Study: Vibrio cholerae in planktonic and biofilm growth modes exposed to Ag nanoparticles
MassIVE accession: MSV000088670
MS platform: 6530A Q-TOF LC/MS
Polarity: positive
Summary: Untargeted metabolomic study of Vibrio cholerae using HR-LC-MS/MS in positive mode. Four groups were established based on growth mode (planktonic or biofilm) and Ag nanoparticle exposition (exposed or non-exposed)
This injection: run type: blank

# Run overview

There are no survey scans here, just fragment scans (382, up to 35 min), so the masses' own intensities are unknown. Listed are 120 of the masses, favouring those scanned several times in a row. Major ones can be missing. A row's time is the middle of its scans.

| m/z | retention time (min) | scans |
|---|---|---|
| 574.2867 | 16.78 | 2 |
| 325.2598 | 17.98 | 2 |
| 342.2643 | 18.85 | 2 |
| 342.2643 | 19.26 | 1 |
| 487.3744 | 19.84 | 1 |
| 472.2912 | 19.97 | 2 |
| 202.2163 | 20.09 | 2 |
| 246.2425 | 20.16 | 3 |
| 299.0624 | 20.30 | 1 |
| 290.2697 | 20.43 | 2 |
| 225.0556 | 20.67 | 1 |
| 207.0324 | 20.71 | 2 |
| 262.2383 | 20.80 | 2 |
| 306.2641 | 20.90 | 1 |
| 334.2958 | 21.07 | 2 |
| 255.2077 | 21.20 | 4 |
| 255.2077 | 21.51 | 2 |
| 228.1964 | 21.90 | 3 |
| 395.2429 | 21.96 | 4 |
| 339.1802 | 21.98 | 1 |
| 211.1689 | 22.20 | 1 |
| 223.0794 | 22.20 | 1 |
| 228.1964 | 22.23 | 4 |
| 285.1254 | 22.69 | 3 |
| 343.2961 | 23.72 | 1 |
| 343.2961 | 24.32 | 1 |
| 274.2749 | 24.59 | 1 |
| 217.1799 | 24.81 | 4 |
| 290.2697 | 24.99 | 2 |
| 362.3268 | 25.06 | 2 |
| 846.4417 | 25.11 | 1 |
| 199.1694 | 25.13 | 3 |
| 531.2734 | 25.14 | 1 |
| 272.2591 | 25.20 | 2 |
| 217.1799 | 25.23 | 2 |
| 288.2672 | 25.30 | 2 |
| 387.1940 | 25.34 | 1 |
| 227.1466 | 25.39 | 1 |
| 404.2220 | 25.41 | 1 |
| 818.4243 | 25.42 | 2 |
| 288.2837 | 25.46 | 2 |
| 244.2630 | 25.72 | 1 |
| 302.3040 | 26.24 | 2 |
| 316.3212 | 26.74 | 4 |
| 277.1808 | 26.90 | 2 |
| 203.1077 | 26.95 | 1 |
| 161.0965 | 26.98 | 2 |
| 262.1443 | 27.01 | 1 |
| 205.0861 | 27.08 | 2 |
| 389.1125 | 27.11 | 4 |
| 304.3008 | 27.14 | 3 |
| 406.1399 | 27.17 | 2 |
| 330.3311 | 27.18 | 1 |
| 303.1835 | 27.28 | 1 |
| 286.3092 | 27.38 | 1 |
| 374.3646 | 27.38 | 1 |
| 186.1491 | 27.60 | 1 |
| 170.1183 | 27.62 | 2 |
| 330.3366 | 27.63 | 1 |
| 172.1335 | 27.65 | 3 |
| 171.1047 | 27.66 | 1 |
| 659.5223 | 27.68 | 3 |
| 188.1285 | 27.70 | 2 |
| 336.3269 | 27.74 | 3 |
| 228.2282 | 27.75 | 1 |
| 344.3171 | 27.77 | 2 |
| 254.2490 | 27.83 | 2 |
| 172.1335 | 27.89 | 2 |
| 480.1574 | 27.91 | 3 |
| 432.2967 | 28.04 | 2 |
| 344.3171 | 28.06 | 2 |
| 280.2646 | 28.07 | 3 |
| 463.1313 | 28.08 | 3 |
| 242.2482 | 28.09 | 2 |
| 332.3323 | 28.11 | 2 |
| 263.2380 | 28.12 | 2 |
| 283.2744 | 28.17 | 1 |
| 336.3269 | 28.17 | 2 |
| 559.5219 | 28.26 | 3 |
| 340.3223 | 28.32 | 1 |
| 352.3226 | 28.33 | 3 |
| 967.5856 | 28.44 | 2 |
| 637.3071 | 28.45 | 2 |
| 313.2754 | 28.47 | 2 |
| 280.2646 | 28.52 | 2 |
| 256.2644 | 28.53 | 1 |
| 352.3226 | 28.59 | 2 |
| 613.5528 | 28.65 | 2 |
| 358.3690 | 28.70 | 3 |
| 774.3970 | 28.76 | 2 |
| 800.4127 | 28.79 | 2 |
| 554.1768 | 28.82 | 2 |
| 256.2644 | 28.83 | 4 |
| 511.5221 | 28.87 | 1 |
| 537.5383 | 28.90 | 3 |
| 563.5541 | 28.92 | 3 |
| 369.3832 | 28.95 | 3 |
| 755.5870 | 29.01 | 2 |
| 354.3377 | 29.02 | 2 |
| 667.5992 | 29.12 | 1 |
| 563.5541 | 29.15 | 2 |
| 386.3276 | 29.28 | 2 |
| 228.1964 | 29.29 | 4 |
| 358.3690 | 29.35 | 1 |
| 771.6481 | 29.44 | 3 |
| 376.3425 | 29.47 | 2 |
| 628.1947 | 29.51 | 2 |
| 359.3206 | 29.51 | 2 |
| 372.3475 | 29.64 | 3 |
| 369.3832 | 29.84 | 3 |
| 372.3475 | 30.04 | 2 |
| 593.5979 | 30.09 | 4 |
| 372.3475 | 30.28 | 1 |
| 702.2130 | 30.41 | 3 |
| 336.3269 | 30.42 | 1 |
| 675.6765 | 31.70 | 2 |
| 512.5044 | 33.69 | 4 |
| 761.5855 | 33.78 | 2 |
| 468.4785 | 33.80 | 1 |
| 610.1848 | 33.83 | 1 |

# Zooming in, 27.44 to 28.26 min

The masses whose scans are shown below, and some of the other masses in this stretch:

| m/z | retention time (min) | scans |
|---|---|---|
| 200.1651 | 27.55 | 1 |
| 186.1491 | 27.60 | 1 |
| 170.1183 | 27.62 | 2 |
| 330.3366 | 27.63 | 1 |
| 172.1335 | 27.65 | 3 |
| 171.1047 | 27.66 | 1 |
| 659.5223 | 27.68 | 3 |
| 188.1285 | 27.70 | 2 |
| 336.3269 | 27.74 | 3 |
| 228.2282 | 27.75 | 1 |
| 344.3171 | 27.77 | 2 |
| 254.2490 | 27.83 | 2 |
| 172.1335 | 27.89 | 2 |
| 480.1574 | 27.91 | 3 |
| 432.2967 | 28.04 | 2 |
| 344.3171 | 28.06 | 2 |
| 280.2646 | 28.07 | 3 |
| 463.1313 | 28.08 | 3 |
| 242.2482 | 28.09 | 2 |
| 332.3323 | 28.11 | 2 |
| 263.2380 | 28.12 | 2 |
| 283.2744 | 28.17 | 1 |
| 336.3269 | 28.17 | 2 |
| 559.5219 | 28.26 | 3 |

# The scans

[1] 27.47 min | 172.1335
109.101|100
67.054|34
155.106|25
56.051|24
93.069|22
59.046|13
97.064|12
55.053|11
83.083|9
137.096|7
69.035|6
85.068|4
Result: Composition C9H18NO2+; not identified further.
Annotated peaks: 155.106 = C9H15O2+ (loss of NH3); 137.096 = C9H13O+ (loss of H2O + NH3); 109.101 = C8H13+ (loss of CH5NO2); 97.064 = C6H9O+ (loss of C3H9NO); 93.069 = C7H9+; 67.054 = C5H7+; 55.053 = C4H7+

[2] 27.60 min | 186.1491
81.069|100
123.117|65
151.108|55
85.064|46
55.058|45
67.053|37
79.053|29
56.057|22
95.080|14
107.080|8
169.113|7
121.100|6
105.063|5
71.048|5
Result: Composition C10H20NO2+; not identified further.
Annotated peaks: 123.117 = C9H15+ (loss of CH5NO2); 121.100 = C9H13+; 85.064 = C5H9O+; 81.069 = C6H9+; 79.053 = C6H7+; 71.048 = C4H7O+; 67.053 = C5H7+

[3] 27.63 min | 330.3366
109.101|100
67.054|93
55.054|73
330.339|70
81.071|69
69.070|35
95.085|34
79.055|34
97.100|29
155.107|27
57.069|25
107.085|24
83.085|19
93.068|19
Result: Ion formula probably C20H44NO2+.
Annotated peaks: 330.339 = C20H44NO2+ (precursor); 109.101 = C8H13+; 107.085 = C8H11+; 97.100 = C7H13+; 95.085 = C7H11+; 93.068 = C7H9+; 83.085 = C6H11+; 81.071 = C6H9+; 79.055 = C6H7+; 69.070 = C5H9+; 67.054 = C5H7+; 57.069 = C4H9+; 55.054 = C4H7+

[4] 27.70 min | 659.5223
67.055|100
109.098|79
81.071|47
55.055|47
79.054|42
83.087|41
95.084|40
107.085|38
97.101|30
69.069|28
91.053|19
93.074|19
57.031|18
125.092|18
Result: Small ions: 107.085 C8H11+, 97.101 C7H13+, 91.053 C7H7+, 79.054 C6H7+, 69.069 C5H9+, 67.055 C5H7+, 55.055 C4H7+. Often a marker: 91.053 (benzyl or tropylium); isomers are possible. Formula: undetermined. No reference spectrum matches.

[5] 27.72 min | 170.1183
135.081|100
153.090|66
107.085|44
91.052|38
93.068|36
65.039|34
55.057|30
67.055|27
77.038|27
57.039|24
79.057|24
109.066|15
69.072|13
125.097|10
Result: Composition C9H16NO2+; not identified further.
Annotated peaks: 153.090 = C9H13O2+ (loss of NH3); 135.081 = C9H11O+ (loss of H2O + NH3); 107.085 = C8H11+ (loss of CH5NO2); 77.038 = C6H5+; 67.055 = C5H7+; 65.039 = C5H5+

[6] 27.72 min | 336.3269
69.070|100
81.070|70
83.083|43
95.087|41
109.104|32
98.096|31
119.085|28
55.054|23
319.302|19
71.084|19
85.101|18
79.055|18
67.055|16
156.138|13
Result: Composition C22H42NO+; not identified further.
Annotated peaks: 156.138 = C9H18NO+; 119.085 = C9H11+; 98.096 = C6H12N+; 85.101 = C6H13+; 81.070 = C6H9+; 71.084 = C5H11+; 69.070 = C5H9+; 67.055 = C5H7+; 55.054 = C4H7+

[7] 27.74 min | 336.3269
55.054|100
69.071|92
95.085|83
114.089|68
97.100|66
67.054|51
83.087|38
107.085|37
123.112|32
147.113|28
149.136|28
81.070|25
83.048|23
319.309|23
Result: Ion formula probably C22H42NO+.
Candidates for C22H41NO [M+H]+, with the chance of each: N-cyclobutyloctadec-9-enamide, CCCCCCCCC=CCCCCCCCC(=O)NC1CCC1 0.06; something else 0.94
Annotated peaks: 107.085 = C8H11+; 95.085 = C7H11+; 83.048 = C5H7O+; 81.070 = C6H9+; 69.071 = C5H9+; 67.054 = C5H7+; 55.054 = C4H7+

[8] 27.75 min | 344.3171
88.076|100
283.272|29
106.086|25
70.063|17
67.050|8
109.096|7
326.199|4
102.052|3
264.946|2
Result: [M+H]+ of C20H41NO3; a weak lead is N,N-bis(2-hydroxyethyl)hexadecanamide, CCCCCCCCCCCCCCCC(=O)N(CCO)CCO or something close to it. Class: Fatty Acyls. This scan alone may not settle the call.
Annotated peaks: 106.086 = C4H12NO2+; 88.076 = C4H10NO+

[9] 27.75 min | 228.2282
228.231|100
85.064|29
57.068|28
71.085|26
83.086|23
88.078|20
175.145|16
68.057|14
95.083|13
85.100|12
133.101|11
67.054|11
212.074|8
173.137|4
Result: Formula: undetermined. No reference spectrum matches.

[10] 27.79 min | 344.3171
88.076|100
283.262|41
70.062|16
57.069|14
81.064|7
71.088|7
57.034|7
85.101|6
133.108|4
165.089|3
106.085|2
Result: [M+H]+ of C20H41NO3; a weak lead is N,N-bis(2-hydroxyethyl)hexadecanamide, CCCCCCCCCCCCCCCC(=O)N(CCO)CCO or something close to it. Class: Fatty Acyls.
Annotated peaks: 283.262 = C18H35O2+ (loss of C2H7NO); 88.076 = C4H10NO+; 85.101 = C6H13+; 57.069 = C4H9+; 57.034 = C3H5O+

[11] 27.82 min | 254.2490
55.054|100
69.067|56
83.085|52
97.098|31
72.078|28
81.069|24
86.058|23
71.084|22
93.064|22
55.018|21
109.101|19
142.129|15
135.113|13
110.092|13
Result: Small ions: 109.101 C8H13+, 83.085 C6H11+, 81.069 C6H9+, 55.054 C4H7+, 55.018 C3H3O+. Formula: undetermined. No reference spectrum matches.

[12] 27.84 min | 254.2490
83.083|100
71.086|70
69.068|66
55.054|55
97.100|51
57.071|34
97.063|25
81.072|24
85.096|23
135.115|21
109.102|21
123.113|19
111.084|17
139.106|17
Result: Small ions: 109.102 C8H13+, 71.086 C5H11+, 57.071 C4H9+, 55.054 C4H7+. Formula: undetermined. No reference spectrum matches.

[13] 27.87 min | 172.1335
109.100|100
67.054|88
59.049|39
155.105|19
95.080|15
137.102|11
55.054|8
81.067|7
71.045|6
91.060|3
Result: Composition C9H18NO2+; not identified further. This scan alone may not settle the call.
Annotated peaks: 155.105 = C9H15O2+ (loss of NH3); 67.054 = C5H7+; 59.049 = C3H7O+; 55.054 = C4H7+

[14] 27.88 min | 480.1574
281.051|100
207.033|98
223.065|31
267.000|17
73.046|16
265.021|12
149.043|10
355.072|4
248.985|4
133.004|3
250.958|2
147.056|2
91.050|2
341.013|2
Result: Reads as siloxane background ion.

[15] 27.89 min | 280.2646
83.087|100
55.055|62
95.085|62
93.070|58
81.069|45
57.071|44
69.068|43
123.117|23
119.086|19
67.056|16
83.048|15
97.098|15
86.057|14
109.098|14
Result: Composition C18H34NO+; not identified further. This scan alone may not settle the call.

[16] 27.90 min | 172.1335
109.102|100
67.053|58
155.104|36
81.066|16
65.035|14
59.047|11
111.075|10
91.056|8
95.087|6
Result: Composition C9H18NO2+; not identified further. This scan alone may not settle the call.
Annotated peaks: 109.102 = C8H13+ (loss of CH5NO2); 67.053 = C5H7+

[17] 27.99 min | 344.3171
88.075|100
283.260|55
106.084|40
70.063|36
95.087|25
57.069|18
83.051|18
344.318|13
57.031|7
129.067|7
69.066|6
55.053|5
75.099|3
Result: Small ions: 88.075 C4H10NO+, 57.069 C4H9+. Formula: undetermined. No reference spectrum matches.

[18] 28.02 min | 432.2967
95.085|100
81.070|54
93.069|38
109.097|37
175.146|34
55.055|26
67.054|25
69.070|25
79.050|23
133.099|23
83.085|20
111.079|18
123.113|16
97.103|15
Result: Ion formula probably C22H42NO7+.
Annotated peaks: 95.085 = C7H11+; 93.069 = C7H9+; 83.085 = C6H11+; 81.070 = C6H9+; 69.070 = C5H9+; 67.054 = C5H7+; 55.055 = C4H7+

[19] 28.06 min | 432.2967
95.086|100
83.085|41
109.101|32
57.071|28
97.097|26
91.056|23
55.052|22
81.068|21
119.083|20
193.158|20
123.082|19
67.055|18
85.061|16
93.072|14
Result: Ion formula probably C22H42NO7+.
Annotated peaks: 193.158 = C13H21O+; 109.101 = C8H13+; 95.086 = C7H11+; 83.085 = C6H11+; 67.055 = C5H7+; 57.071 = C4H9+

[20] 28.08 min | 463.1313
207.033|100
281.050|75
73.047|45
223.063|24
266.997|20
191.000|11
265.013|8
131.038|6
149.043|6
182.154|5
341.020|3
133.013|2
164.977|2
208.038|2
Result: Reads as siloxane background ion.

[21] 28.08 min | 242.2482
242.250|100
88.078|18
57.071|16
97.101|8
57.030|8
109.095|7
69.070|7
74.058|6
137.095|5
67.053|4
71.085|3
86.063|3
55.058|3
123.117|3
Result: Small ions: 97.101 C7H13+, 71.085 C5H11+, 69.070 C5H9+. Formula: undetermined. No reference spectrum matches.

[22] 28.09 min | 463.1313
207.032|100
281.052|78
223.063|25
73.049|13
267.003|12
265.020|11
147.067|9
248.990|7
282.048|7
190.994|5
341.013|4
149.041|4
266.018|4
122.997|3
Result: Reads as siloxane background ion.

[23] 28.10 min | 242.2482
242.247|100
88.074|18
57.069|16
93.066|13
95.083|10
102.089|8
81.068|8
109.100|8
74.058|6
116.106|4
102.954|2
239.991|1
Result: [M+H]+ of C15H31NO; a weak lead is Pentadecanamide, CCCCCCCCCCCCCCC(N)=O or something close to it.

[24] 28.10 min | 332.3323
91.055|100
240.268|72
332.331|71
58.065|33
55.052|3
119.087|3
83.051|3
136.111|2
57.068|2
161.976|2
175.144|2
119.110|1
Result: Benzyl-dimethyl-tetradecylammonium, CCCCCCCCCCCCCC[N+](C)(C)Cc1ccccc1 or a close isomer (C23H42N, [M]+).
Annotated peaks: 332.331 = C23H42N+ (precursor); 240.268 = C16H34N+ (loss of C7H8); 91.055 = C7H7+; 58.065 = C3H8N+

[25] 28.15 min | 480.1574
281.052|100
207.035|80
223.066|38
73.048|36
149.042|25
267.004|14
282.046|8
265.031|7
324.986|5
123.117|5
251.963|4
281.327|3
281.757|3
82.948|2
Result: Reads as siloxane background ion.

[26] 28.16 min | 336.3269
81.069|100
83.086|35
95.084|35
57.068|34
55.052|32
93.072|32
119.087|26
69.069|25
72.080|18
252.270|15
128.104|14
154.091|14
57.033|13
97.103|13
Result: Likely formula C22H41NO ([M+H]+, ion C22H42NO+).
Annotated peaks: 95.084 = C7H11+; 83.086 = C6H11+; 81.069 = C6H9+; 72.080 = C4H10N+; 69.069 = C5H9+; 57.033 = C3H5O+

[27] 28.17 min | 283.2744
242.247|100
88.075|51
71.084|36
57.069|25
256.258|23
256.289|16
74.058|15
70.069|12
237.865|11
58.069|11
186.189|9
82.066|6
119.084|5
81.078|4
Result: Ion formula probably C17H35N2O+.
Annotated peaks: 242.247 = C15H32NO+ (loss of C2H3N); 119.084 = C9H11+; 88.075 = C4H10NO+; 82.066 = C5H8N+; 57.069 = C4H9+

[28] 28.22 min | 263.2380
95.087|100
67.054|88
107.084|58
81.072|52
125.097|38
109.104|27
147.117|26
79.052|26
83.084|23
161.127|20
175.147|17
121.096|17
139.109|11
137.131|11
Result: Composition C18H31O+; not identified further. This ion alone may not settle the call. Much of the strong signal is not assigned to this ion.

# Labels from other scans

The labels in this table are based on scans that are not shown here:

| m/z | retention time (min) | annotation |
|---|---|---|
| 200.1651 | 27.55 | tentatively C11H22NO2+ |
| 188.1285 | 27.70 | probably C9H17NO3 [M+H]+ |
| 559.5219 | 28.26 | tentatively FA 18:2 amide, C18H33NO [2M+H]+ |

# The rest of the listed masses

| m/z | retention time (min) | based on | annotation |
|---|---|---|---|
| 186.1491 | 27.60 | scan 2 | C10H20NO2+ |
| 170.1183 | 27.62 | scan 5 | C9H16NO2+ |
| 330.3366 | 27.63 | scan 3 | tentatively C20H44NO2+ |
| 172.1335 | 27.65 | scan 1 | C9H18NO2+ |
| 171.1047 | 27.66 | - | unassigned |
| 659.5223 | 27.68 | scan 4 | unassigned |
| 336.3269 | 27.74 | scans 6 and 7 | C22H42NO+ |
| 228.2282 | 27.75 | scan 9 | unassigned |
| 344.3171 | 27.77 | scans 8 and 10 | tentatively N,N-bis(2-hydroxyethyl)hexadecanamide or an isomer, C20H41NO3 [M+H]+, usually a lab contaminant |
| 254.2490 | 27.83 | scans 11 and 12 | unassigned |
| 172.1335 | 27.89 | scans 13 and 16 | probably C9H18NO2+ |
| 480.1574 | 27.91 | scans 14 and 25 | probably a siloxane background ion |
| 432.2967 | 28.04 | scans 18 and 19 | tentatively C22H42NO7+ |
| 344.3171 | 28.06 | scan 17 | unassigned |
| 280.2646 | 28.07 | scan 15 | probably C18H34NO+ |
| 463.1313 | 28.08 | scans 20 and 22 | probably a siloxane background ion |
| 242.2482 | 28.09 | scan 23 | tentatively Pentadecanamide or an isomer, C15H31NO [M+H]+ |
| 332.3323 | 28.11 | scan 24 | Benzyl-dimethyl-tetradecylammonium or an isomer, C23H42N [M]+, usually a lab contaminant |
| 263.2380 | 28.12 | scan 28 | probably C18H31O+ (the spectrum may be mixed) |
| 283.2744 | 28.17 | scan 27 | tentatively C17H35N2O+ |
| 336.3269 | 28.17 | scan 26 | probably C22H41NO [M+H]+ |